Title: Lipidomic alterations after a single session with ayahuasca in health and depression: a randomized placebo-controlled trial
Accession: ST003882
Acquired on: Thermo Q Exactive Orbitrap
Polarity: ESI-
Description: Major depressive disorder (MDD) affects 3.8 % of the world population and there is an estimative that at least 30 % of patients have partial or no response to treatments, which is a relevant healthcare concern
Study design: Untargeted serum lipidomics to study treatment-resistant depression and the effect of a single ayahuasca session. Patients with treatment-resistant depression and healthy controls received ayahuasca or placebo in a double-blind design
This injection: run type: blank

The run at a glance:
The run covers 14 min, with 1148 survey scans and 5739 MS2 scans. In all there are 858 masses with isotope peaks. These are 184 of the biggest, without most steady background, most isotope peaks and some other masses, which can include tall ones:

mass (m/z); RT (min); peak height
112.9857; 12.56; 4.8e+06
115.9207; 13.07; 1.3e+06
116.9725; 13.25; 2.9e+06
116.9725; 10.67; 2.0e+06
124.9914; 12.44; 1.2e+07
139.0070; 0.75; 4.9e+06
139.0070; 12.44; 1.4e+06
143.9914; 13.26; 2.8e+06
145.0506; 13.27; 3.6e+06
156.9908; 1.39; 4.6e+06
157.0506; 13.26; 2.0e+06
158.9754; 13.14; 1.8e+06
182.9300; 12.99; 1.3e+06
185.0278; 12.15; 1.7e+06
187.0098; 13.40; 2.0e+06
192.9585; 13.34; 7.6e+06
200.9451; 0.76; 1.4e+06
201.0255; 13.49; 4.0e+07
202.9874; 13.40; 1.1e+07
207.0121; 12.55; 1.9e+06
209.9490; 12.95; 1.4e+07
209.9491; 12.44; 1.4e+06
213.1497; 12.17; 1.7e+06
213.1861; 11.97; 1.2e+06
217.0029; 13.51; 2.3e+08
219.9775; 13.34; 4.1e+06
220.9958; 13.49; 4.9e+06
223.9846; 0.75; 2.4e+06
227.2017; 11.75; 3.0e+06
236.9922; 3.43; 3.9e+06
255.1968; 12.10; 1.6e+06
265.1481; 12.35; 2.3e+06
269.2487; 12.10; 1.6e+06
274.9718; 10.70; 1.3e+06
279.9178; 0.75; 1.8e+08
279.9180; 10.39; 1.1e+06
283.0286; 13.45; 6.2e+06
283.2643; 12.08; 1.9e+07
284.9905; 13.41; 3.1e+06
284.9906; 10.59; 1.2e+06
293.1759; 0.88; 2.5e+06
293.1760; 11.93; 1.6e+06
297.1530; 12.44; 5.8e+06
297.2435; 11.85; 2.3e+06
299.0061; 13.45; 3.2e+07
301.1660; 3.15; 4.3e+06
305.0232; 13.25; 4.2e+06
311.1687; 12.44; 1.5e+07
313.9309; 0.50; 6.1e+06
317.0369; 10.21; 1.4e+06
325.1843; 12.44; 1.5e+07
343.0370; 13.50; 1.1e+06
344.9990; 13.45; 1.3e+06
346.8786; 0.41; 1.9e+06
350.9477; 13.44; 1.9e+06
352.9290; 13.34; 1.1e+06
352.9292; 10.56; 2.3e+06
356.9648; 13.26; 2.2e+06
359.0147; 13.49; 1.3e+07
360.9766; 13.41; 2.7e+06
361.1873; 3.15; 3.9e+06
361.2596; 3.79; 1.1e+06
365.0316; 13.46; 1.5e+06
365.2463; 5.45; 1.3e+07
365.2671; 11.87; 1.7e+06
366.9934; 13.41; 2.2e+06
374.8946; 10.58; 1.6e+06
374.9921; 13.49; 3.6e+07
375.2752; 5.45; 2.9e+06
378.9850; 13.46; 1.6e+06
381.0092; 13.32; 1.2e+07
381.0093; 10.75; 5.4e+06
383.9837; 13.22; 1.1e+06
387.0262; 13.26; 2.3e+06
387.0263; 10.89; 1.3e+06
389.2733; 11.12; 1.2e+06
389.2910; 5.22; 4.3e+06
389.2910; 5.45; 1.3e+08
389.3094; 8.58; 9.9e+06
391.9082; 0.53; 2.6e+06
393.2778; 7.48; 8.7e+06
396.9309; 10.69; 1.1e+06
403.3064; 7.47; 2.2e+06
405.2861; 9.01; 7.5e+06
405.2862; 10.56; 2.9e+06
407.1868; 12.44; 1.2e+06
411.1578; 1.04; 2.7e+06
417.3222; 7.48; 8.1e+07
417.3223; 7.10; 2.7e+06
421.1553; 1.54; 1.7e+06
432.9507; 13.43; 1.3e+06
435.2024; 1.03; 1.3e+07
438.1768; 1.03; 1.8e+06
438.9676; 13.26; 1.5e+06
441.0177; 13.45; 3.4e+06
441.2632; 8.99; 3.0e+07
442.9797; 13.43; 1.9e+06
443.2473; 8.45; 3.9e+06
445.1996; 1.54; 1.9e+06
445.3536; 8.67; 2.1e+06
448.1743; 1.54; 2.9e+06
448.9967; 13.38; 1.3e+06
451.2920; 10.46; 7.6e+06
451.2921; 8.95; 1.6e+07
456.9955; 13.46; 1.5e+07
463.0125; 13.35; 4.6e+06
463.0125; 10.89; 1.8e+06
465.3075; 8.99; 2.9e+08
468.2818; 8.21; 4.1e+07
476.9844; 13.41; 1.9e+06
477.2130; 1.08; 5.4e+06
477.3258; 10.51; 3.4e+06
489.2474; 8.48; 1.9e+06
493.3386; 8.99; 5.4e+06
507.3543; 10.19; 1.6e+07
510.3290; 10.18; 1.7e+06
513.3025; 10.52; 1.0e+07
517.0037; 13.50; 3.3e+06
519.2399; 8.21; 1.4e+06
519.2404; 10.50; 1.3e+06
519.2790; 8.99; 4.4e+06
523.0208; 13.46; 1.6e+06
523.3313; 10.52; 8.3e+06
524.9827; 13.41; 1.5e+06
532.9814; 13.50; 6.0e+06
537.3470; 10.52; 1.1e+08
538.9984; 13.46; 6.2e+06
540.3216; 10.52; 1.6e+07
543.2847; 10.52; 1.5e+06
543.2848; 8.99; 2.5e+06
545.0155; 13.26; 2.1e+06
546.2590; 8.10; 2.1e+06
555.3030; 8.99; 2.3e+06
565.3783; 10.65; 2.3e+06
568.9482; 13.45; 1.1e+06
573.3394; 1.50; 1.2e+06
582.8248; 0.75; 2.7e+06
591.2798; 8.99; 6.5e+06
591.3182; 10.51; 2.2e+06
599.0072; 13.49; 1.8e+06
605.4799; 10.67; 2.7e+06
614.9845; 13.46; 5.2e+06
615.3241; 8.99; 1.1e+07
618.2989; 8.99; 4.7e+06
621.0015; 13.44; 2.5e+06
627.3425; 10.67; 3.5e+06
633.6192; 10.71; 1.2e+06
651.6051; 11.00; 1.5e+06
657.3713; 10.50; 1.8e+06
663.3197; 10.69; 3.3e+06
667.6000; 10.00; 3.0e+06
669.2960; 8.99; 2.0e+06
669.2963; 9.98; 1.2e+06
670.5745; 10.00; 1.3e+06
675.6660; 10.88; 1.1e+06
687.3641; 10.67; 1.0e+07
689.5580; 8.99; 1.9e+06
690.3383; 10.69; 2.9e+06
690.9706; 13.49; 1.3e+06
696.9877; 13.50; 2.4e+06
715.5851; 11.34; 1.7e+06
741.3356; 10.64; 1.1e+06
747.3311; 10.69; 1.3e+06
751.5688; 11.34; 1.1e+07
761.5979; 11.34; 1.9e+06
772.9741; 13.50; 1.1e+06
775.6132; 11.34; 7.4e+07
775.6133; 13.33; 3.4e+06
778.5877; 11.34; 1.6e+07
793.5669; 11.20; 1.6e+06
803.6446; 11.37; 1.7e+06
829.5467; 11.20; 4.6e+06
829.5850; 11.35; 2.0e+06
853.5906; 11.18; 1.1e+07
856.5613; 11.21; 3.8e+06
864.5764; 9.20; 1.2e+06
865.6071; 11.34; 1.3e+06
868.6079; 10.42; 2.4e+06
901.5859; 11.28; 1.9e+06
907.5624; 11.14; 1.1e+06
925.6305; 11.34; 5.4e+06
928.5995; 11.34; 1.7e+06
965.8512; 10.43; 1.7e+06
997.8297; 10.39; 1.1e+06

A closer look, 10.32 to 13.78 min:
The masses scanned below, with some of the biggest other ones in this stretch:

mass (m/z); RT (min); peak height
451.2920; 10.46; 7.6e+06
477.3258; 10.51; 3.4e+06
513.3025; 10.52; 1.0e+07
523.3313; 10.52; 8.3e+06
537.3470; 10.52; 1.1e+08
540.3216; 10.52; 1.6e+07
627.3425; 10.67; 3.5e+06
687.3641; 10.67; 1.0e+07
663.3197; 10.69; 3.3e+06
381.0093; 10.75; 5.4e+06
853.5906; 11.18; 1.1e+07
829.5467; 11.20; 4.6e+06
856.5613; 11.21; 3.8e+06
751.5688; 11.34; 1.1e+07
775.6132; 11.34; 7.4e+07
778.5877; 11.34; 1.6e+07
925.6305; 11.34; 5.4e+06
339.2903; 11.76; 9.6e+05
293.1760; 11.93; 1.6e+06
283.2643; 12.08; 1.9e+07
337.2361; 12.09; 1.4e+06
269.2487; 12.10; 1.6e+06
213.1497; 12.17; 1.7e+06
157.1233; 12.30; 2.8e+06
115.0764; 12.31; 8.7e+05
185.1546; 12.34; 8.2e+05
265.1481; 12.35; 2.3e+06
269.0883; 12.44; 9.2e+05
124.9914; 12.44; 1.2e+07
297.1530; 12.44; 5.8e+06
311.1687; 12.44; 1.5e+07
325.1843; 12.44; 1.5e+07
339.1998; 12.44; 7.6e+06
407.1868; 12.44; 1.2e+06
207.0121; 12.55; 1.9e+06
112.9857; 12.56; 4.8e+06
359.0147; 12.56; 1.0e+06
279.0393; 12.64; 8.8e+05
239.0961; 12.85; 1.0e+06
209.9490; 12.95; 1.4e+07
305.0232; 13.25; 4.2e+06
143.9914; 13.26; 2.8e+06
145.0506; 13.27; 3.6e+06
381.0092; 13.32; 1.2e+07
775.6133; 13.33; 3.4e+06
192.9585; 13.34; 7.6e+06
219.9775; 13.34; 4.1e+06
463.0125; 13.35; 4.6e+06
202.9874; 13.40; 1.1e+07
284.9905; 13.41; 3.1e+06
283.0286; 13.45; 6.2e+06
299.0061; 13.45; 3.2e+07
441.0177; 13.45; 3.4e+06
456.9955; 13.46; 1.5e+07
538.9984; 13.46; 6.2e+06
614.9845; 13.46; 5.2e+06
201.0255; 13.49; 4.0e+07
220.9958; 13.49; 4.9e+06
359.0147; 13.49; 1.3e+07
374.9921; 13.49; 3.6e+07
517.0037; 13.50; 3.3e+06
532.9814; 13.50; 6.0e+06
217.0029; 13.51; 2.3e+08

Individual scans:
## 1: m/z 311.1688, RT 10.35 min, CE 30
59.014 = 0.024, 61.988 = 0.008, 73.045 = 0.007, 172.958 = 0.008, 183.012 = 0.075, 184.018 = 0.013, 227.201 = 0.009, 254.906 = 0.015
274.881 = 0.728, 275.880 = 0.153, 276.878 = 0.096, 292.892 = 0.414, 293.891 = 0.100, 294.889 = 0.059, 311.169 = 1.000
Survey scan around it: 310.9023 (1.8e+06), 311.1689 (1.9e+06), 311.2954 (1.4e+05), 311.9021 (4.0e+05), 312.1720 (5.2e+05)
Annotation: C17H27O3S-; most likely C17H28O3S as [M-H]-. No structure assigned. Much of the strong signal is not assigned to this ion. The spectrum may be mixed.

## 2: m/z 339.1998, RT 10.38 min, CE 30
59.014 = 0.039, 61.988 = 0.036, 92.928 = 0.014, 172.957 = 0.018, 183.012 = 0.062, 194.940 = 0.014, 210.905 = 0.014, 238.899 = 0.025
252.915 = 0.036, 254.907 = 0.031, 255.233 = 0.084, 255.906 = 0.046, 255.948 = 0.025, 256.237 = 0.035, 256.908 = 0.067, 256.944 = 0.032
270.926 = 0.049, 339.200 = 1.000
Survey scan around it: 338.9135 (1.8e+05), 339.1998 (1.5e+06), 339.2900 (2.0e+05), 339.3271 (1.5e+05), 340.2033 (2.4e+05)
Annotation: Ion formula probably C19H31O3S-. This spectrum alone may not be enough to confirm it.

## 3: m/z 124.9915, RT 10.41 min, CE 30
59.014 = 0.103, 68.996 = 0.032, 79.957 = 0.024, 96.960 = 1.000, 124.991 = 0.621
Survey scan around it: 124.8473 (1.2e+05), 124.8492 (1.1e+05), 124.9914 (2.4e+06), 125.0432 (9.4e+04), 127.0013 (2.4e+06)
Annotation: Likely Ethyl sulfate, CCOS(=O)(=O)O (C2H6O4S, [M-H]-). (p = 0.88).
Possible structures for C2H6O4S [M-H]- (probability): Ethyl sulfate, CCOS(=O)(=O)O: 0.88 | none of these: 0.12
Annotated peaks: m/z 59.014 C2H3O2- loss of H2O2S | m/z 96.960 HO4S- hydrogen sulfate | m/z 124.991 precursor

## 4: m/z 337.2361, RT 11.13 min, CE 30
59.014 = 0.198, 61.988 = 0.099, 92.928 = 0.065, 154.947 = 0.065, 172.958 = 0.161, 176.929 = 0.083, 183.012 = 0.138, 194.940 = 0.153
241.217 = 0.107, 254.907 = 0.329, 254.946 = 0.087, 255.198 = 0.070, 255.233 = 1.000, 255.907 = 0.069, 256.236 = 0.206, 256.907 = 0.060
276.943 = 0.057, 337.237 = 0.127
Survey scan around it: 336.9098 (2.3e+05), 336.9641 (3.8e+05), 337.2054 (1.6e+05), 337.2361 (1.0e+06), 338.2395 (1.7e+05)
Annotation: Ion formula probably C18H34NaO4-. Another ion of the same compound would help confirm this. (p = 0.68).
Annotated peaks: m/z 59.014 C2H3O2- | m/z 241.217 C15H29O2- loss of C3H5NaO2 | m/z 255.233 C16H31O2- loss of C2H3NaO2 | m/z 337.237 precursor

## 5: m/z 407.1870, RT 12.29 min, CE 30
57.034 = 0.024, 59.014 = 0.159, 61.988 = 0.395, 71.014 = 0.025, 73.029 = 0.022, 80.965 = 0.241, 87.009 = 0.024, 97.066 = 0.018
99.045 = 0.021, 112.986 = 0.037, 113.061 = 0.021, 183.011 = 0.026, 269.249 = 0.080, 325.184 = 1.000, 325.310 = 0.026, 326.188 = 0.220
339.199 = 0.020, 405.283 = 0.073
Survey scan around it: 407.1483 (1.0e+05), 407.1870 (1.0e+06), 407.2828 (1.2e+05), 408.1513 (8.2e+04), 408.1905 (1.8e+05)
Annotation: Likely metal adduct ion. (p = 0.52)

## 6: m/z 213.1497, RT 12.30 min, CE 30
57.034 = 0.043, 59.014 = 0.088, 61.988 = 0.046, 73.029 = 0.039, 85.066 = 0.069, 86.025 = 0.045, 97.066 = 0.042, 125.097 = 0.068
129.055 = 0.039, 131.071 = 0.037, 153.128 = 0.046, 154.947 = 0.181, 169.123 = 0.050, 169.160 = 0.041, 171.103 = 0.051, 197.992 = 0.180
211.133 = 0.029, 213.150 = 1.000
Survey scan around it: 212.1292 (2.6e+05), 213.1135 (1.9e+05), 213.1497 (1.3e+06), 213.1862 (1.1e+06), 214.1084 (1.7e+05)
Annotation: Ion formula probably C12H21O3-. (p = 0.58) The spectrum may be mixed.
Annotated peaks: m/z 57.034 C3H5O- loss of C9H16O2 | m/z 59.014 C2H3O2- loss of C10H18O | m/z 73.029 C3H5O2- loss of C9H16O | m/z 85.066 C5H9O- loss of C7H12O2 | m/z 97.066 C6H9O- loss of C6H12O2 | m/z 125.097 C8H13O- loss of C4H8O2 | m/z 129.055 C6H9O3- loss of C6H12 | m/z 131.071 C6H11O3- loss of C6H10 | m/z 153.128 C10H17O- loss of C2H4O2 | m/z 169.123 C10H17O2- loss of C2H4O | m/z 169.160 C11H21O- loss of CO2 | m/z 171.103 C9H15O3- loss of C3H6 | m/z 213.150 precursor

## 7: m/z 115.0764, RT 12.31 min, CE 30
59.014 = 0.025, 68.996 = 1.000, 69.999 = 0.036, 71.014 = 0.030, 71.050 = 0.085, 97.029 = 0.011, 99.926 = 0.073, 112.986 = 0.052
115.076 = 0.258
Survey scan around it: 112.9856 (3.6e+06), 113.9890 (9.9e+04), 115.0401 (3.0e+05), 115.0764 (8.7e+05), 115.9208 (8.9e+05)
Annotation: C6H11O2-; most likely C6H12O2 as [M-H]-. No structure assigned. Much of the strong signal is not assigned to this ion.

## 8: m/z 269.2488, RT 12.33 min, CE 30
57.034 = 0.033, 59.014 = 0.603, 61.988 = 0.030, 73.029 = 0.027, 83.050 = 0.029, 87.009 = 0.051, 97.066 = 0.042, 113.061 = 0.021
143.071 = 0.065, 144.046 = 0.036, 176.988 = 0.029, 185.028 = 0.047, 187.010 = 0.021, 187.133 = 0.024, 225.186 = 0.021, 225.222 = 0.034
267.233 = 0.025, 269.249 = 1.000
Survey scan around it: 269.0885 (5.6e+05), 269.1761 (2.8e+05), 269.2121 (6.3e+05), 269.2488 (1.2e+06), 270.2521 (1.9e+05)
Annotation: C17H33O2-; most likely C17H34O2 as [M-H]-. No structure assigned. (p = 0.88) The spectrum may be mixed.
Possible structures for C17H34O2 [M-H]- (probability): Isopropyl myristate, CCCCCCCCCCCCCC(=O)OC(C)C: 0.08 | Pentadecyl acetate, CCCCCCCCCCCCCCCOC(C)=O: 0.03 | none of these: 0.89
Annotated peaks: m/z 57.034 C3H5O- | m/z 59.014 C2H3O2- | m/z 73.029 C3H5O2- loss of C14H28 | m/z 83.050 C5H7O- loss of C12H26O | m/z 97.066 C6H9O- loss of C11H24O | m/z 225.222 C15H29O- loss of C2H4O | m/z 269.249 precursor

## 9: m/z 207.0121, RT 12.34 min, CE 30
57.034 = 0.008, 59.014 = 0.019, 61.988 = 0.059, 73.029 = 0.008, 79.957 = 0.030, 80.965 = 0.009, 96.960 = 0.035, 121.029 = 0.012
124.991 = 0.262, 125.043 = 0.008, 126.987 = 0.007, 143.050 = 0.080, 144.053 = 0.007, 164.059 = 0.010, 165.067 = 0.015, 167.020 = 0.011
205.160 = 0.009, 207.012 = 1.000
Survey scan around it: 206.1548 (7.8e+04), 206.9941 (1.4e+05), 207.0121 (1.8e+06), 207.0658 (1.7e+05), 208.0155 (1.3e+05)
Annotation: Ion formula C10H7O3S-; adduct and structure open.

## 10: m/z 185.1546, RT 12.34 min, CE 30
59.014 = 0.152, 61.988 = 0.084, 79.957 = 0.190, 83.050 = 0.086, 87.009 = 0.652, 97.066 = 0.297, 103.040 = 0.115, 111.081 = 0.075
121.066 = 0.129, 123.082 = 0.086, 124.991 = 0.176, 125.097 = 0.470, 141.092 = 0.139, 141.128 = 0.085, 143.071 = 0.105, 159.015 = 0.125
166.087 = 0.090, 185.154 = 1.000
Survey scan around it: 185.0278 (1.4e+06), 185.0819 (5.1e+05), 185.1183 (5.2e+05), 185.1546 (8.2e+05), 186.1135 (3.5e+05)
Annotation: Ion formula C11H21O2-; adduct and structure open. The spectrum may be mixed.

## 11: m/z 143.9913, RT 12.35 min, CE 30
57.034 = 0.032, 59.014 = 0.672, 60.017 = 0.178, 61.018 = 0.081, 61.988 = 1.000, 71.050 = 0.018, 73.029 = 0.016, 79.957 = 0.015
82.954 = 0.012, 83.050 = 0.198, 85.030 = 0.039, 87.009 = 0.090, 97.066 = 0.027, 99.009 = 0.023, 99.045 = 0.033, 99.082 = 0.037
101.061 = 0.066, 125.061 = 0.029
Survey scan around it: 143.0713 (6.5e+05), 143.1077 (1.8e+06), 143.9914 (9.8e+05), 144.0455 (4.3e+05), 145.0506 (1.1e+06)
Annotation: Reads as salt cluster ion (C2H3NO5Na-). (p = 0.97)

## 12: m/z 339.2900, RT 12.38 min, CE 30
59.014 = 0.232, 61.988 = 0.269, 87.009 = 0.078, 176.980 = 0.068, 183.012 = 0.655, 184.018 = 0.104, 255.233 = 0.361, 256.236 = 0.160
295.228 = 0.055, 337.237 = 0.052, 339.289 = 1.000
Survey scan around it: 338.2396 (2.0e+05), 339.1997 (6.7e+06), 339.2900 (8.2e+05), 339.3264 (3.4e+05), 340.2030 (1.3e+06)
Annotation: Small ions: 87.009 C3H3O3-, 59.014 C2H3O2-. The spectrum may be mixed.

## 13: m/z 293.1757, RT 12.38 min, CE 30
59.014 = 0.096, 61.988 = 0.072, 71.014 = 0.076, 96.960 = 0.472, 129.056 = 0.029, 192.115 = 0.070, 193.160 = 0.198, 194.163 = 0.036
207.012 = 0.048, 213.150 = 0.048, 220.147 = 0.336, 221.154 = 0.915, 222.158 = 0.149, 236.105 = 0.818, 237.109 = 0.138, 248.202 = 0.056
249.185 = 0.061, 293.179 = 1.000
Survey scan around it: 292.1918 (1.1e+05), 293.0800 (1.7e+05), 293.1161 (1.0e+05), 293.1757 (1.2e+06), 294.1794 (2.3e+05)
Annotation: Small ions: 71.014 C3H3O2-, 59.014 C2H3O2-.

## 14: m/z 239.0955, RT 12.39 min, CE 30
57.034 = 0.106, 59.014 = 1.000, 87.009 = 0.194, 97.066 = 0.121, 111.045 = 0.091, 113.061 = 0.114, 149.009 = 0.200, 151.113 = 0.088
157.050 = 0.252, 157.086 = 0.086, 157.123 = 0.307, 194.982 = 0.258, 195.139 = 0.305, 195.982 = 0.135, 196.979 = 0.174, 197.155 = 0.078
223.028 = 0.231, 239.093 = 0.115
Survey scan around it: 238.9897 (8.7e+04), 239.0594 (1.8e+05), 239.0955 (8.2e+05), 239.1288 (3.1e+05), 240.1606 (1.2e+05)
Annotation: C12H15O5-; most likely C12H16O5 as [M-H]-. No structure assigned. (p = 0.71).
Annotated peaks: m/z 57.034 C3H5O- loss of C9H10O4 | m/z 59.014 C2H3O2- loss of C10H12O3 | m/z 87.009 C3H3O3- loss of C9H12O2 | m/z 97.066 C6H9O- loss of C6H6O4 | m/z 111.045 C6H7O2- loss of C6H8O3 | m/z 113.061 C6H9O2- loss of C6H6O3 | m/z 151.113 C10H15O- loss of C2O4 | m/z 157.050 C7H9O4- loss of C5H6O | m/z 157.086 C8H13O3- loss of C4H2O2 | m/z 239.093 precursor

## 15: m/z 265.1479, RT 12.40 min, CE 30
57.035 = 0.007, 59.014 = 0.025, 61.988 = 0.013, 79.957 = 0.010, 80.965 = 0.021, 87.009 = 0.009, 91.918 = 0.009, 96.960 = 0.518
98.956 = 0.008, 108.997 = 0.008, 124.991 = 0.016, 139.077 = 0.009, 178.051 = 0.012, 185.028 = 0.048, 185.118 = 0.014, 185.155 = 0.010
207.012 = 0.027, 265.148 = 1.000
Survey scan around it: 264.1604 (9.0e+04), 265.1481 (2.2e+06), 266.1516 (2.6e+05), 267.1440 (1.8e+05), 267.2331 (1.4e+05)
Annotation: Tentatively Dodecyl sulfate, CCCCCCCCCCCCOS(=O)(=O)O or a related isomer (C12H26O4S, [M-H]-). (p = 0.65).
Annotated peaks: m/z 59.014 C2H3O2- | m/z 80.965 HO3S- loss of C12H24O | m/z 96.960 HO4S- loss of C12H24 | m/z 265.148 precursor

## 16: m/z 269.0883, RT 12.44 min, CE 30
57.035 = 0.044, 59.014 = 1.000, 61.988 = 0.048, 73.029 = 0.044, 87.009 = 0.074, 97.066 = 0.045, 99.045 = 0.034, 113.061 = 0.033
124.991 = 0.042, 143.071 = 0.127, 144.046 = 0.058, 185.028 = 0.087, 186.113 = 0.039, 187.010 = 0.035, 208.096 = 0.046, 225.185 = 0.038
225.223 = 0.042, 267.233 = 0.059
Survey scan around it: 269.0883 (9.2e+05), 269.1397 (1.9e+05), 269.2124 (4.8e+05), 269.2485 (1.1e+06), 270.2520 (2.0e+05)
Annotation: Candidate ion formulas, none certain: C10H21O4S2-, score 0.34; C9H17O9-, score 0.32. Small ions: 87.009 C3H3O3-, 59.014 C2H3O2-. The spectrum may be mixed.

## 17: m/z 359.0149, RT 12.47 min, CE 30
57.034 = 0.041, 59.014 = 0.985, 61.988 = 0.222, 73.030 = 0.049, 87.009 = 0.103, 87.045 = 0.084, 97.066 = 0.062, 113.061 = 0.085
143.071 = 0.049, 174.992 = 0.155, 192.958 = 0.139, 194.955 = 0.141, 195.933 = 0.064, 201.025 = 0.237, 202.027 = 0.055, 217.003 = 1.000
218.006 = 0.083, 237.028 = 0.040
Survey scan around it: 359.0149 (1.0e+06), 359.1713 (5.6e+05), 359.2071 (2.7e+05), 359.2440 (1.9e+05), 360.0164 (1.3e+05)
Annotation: Small ions: 113.061 C6H9O2-, 97.066 C6H9O-, 87.045 C4H7O2-, 87.009 C3H3O3-, 59.014 C2H3O2-. The spectrum may be mixed.

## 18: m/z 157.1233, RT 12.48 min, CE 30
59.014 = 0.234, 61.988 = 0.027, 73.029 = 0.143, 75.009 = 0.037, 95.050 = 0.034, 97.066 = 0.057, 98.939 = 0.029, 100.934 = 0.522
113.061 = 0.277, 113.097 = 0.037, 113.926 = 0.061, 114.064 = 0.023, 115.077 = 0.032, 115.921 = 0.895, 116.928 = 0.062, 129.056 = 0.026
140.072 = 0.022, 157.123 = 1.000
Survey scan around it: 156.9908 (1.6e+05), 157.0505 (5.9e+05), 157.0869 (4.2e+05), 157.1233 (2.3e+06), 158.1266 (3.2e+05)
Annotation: C9H17O2-; most likely C9H18O2 as [M-H]-. No structure assigned.

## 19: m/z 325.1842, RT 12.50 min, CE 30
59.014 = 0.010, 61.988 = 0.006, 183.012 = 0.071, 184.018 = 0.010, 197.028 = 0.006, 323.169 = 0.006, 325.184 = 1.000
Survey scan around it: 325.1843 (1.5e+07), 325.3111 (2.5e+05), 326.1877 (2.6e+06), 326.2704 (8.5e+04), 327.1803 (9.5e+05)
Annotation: Tentatively 4-dodecan-6-ylbenzenesulfonic acid, CCCCCCC(CCCCC)c1ccc(S(=O)(=O)O)cc1 or a related isomer (C18H30O3S, [M-H]-). (p = 0.52). Class: Benzene and substituted derivatives.
Annotated peaks: m/z 59.014 C2H3O2- | m/z 183.012 C8H7O3S- loss of C10H22 | m/z 197.028 C9H9O3S- loss of C9H20 | m/z 325.184 precursor

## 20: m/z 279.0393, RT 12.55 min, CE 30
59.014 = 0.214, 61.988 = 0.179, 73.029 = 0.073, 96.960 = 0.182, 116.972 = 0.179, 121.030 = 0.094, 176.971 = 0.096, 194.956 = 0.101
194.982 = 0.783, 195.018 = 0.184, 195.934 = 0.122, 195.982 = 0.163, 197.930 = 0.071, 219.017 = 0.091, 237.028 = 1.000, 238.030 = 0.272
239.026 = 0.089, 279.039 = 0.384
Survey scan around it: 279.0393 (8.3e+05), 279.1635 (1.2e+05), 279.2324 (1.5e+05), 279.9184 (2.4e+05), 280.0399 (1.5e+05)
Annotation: Neutral losses: C2H2O to 237.028. Small ions: 73.029 C3H5O2-, 59.014 C2H3O2-.

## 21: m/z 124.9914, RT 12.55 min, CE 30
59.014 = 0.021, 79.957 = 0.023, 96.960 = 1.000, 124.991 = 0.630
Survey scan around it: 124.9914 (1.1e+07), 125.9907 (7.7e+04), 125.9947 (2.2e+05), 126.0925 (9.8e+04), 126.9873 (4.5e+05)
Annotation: Likely Ethyl sulfate, CCOS(=O)(=O)O (C2H6O4S, [M-H]-). (p = 0.87).
Possible structures for C2H6O4S [M-H]- (probability): Ethyl sulfate, CCOS(=O)(=O)O: 0.87 | none of these: 0.13
Annotated peaks: m/z 96.960 HO4S- hydrogen sulfate | m/z 124.991 precursor

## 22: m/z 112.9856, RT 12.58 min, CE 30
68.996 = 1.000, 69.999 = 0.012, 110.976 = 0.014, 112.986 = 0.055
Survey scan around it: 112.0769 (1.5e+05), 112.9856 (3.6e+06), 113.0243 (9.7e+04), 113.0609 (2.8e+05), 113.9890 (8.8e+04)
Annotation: Tentatively Trifluoroacetic acid, O=C(O)C(F)(F)F or a related isomer (C2HF3O2, [M-H]-). (p = 0.52).
Possible structures for C2HF3O2 [M-H]- (probability): Trifluoroacetic acid, O=C(O)C(F)(F)F: 0.49 | none of these: 0.51
Annotated peaks: m/z 68.996 CF3- loss of CO2 | m/z 112.986 precursor

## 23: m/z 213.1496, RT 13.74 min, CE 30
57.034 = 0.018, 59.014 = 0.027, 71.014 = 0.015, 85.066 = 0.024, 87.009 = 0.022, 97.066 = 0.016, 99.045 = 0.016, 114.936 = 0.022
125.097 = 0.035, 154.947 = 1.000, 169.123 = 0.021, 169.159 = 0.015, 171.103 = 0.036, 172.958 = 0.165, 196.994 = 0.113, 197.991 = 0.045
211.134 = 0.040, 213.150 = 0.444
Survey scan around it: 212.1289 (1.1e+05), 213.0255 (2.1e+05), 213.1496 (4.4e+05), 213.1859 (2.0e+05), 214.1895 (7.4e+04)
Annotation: Ion formula probably C12H21O3-. Much of the strong signal is not assigned to this ion. The spectrum may be mixed.

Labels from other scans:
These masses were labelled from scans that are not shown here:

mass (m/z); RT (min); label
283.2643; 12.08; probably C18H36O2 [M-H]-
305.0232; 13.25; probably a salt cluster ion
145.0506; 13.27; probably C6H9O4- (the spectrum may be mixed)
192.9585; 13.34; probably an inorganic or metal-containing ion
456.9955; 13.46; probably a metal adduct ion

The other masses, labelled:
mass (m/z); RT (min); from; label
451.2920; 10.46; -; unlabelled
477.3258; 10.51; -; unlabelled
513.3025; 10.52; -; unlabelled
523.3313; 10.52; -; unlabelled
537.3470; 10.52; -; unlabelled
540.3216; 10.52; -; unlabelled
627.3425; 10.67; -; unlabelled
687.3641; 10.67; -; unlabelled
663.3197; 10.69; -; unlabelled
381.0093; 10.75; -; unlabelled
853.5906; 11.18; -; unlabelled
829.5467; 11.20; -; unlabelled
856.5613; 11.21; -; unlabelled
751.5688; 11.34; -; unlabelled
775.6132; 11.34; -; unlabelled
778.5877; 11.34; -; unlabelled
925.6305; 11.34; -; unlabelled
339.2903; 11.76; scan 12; unlabelled
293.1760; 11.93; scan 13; unlabelled
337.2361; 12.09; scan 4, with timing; probably [M-H+HCOONa]- of the molecule that gives 269.2487 (C17H34O2)
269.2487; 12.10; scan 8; probably C17H34O2 [M-H]- (the spectrum may be mixed)
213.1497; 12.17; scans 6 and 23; tentatively C12H21O3- (the spectrum may be mixed)
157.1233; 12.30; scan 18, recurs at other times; probably C9H18O2 [M-H]- (perhaps background, or a peak's tail)
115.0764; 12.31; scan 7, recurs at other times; probably C6H12O2 [M-H]- (the spectrum may be mixed) (perhaps background, or a peak's tail)
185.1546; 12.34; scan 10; probably C11H21O2- (the spectrum may be mixed)
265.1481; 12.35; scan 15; tentatively Dodecyl sulfate or an isomer, C12H26O4S [M-H]-, usually a lab contaminant
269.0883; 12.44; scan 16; unlabelled
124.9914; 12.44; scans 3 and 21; likely Ethyl sulfate, C2H6O4S [M-H]-
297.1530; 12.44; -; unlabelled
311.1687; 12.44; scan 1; probably C17H28O3S [M-H]- (the spectrum may be mixed)
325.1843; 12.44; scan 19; tentatively 4-dodecan-6-ylbenzenesulfonic acid or an isomer, C18H30O3S [M-H]-, usually a lab contaminant
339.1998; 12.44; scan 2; tentatively C19H31O3S-
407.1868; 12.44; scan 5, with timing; probably [M-H+CH3COONa]- of the molecule that gives 325.1843 (tentatively 4-dodecan-6-ylbenzenesulfonic acid or an isomer), usually a lab contaminant
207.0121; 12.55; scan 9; probably C10H7O3S-
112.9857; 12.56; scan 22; tentatively Trifluoroacetic acid or an isomer, C2HF3O2 [M-H]-, usually a lab contaminant
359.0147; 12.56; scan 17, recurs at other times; unlabelled (perhaps background, or a peak's tail)
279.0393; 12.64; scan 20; unlabelled
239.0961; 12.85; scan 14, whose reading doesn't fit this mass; unlabelled
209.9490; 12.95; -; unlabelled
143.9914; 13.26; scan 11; probably a salt cluster ion
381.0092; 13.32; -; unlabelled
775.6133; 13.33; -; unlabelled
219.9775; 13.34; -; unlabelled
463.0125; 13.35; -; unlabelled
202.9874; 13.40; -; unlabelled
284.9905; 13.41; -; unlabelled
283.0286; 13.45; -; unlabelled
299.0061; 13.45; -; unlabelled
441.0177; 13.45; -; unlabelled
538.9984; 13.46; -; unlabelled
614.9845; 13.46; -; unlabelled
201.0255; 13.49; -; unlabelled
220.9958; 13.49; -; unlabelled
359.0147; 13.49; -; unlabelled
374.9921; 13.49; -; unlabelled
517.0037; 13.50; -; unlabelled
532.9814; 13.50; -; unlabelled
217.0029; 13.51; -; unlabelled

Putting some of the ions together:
- At 12.10 min, 2 masses probably come from one molecule, C17H34O2: 269.2487 [M-H]- and 337.2361 [M-H+HCOONa]-.
- At 12.44 min, 2 masses probably come from one molecule, tentatively 4-dodecan-6-ylbenzenesulfonic acid or an isomer (C18H30O3S), usually a lab contaminant: 325.1843 [M-H]- and 407.1868 [M-H+CH3COONa]-.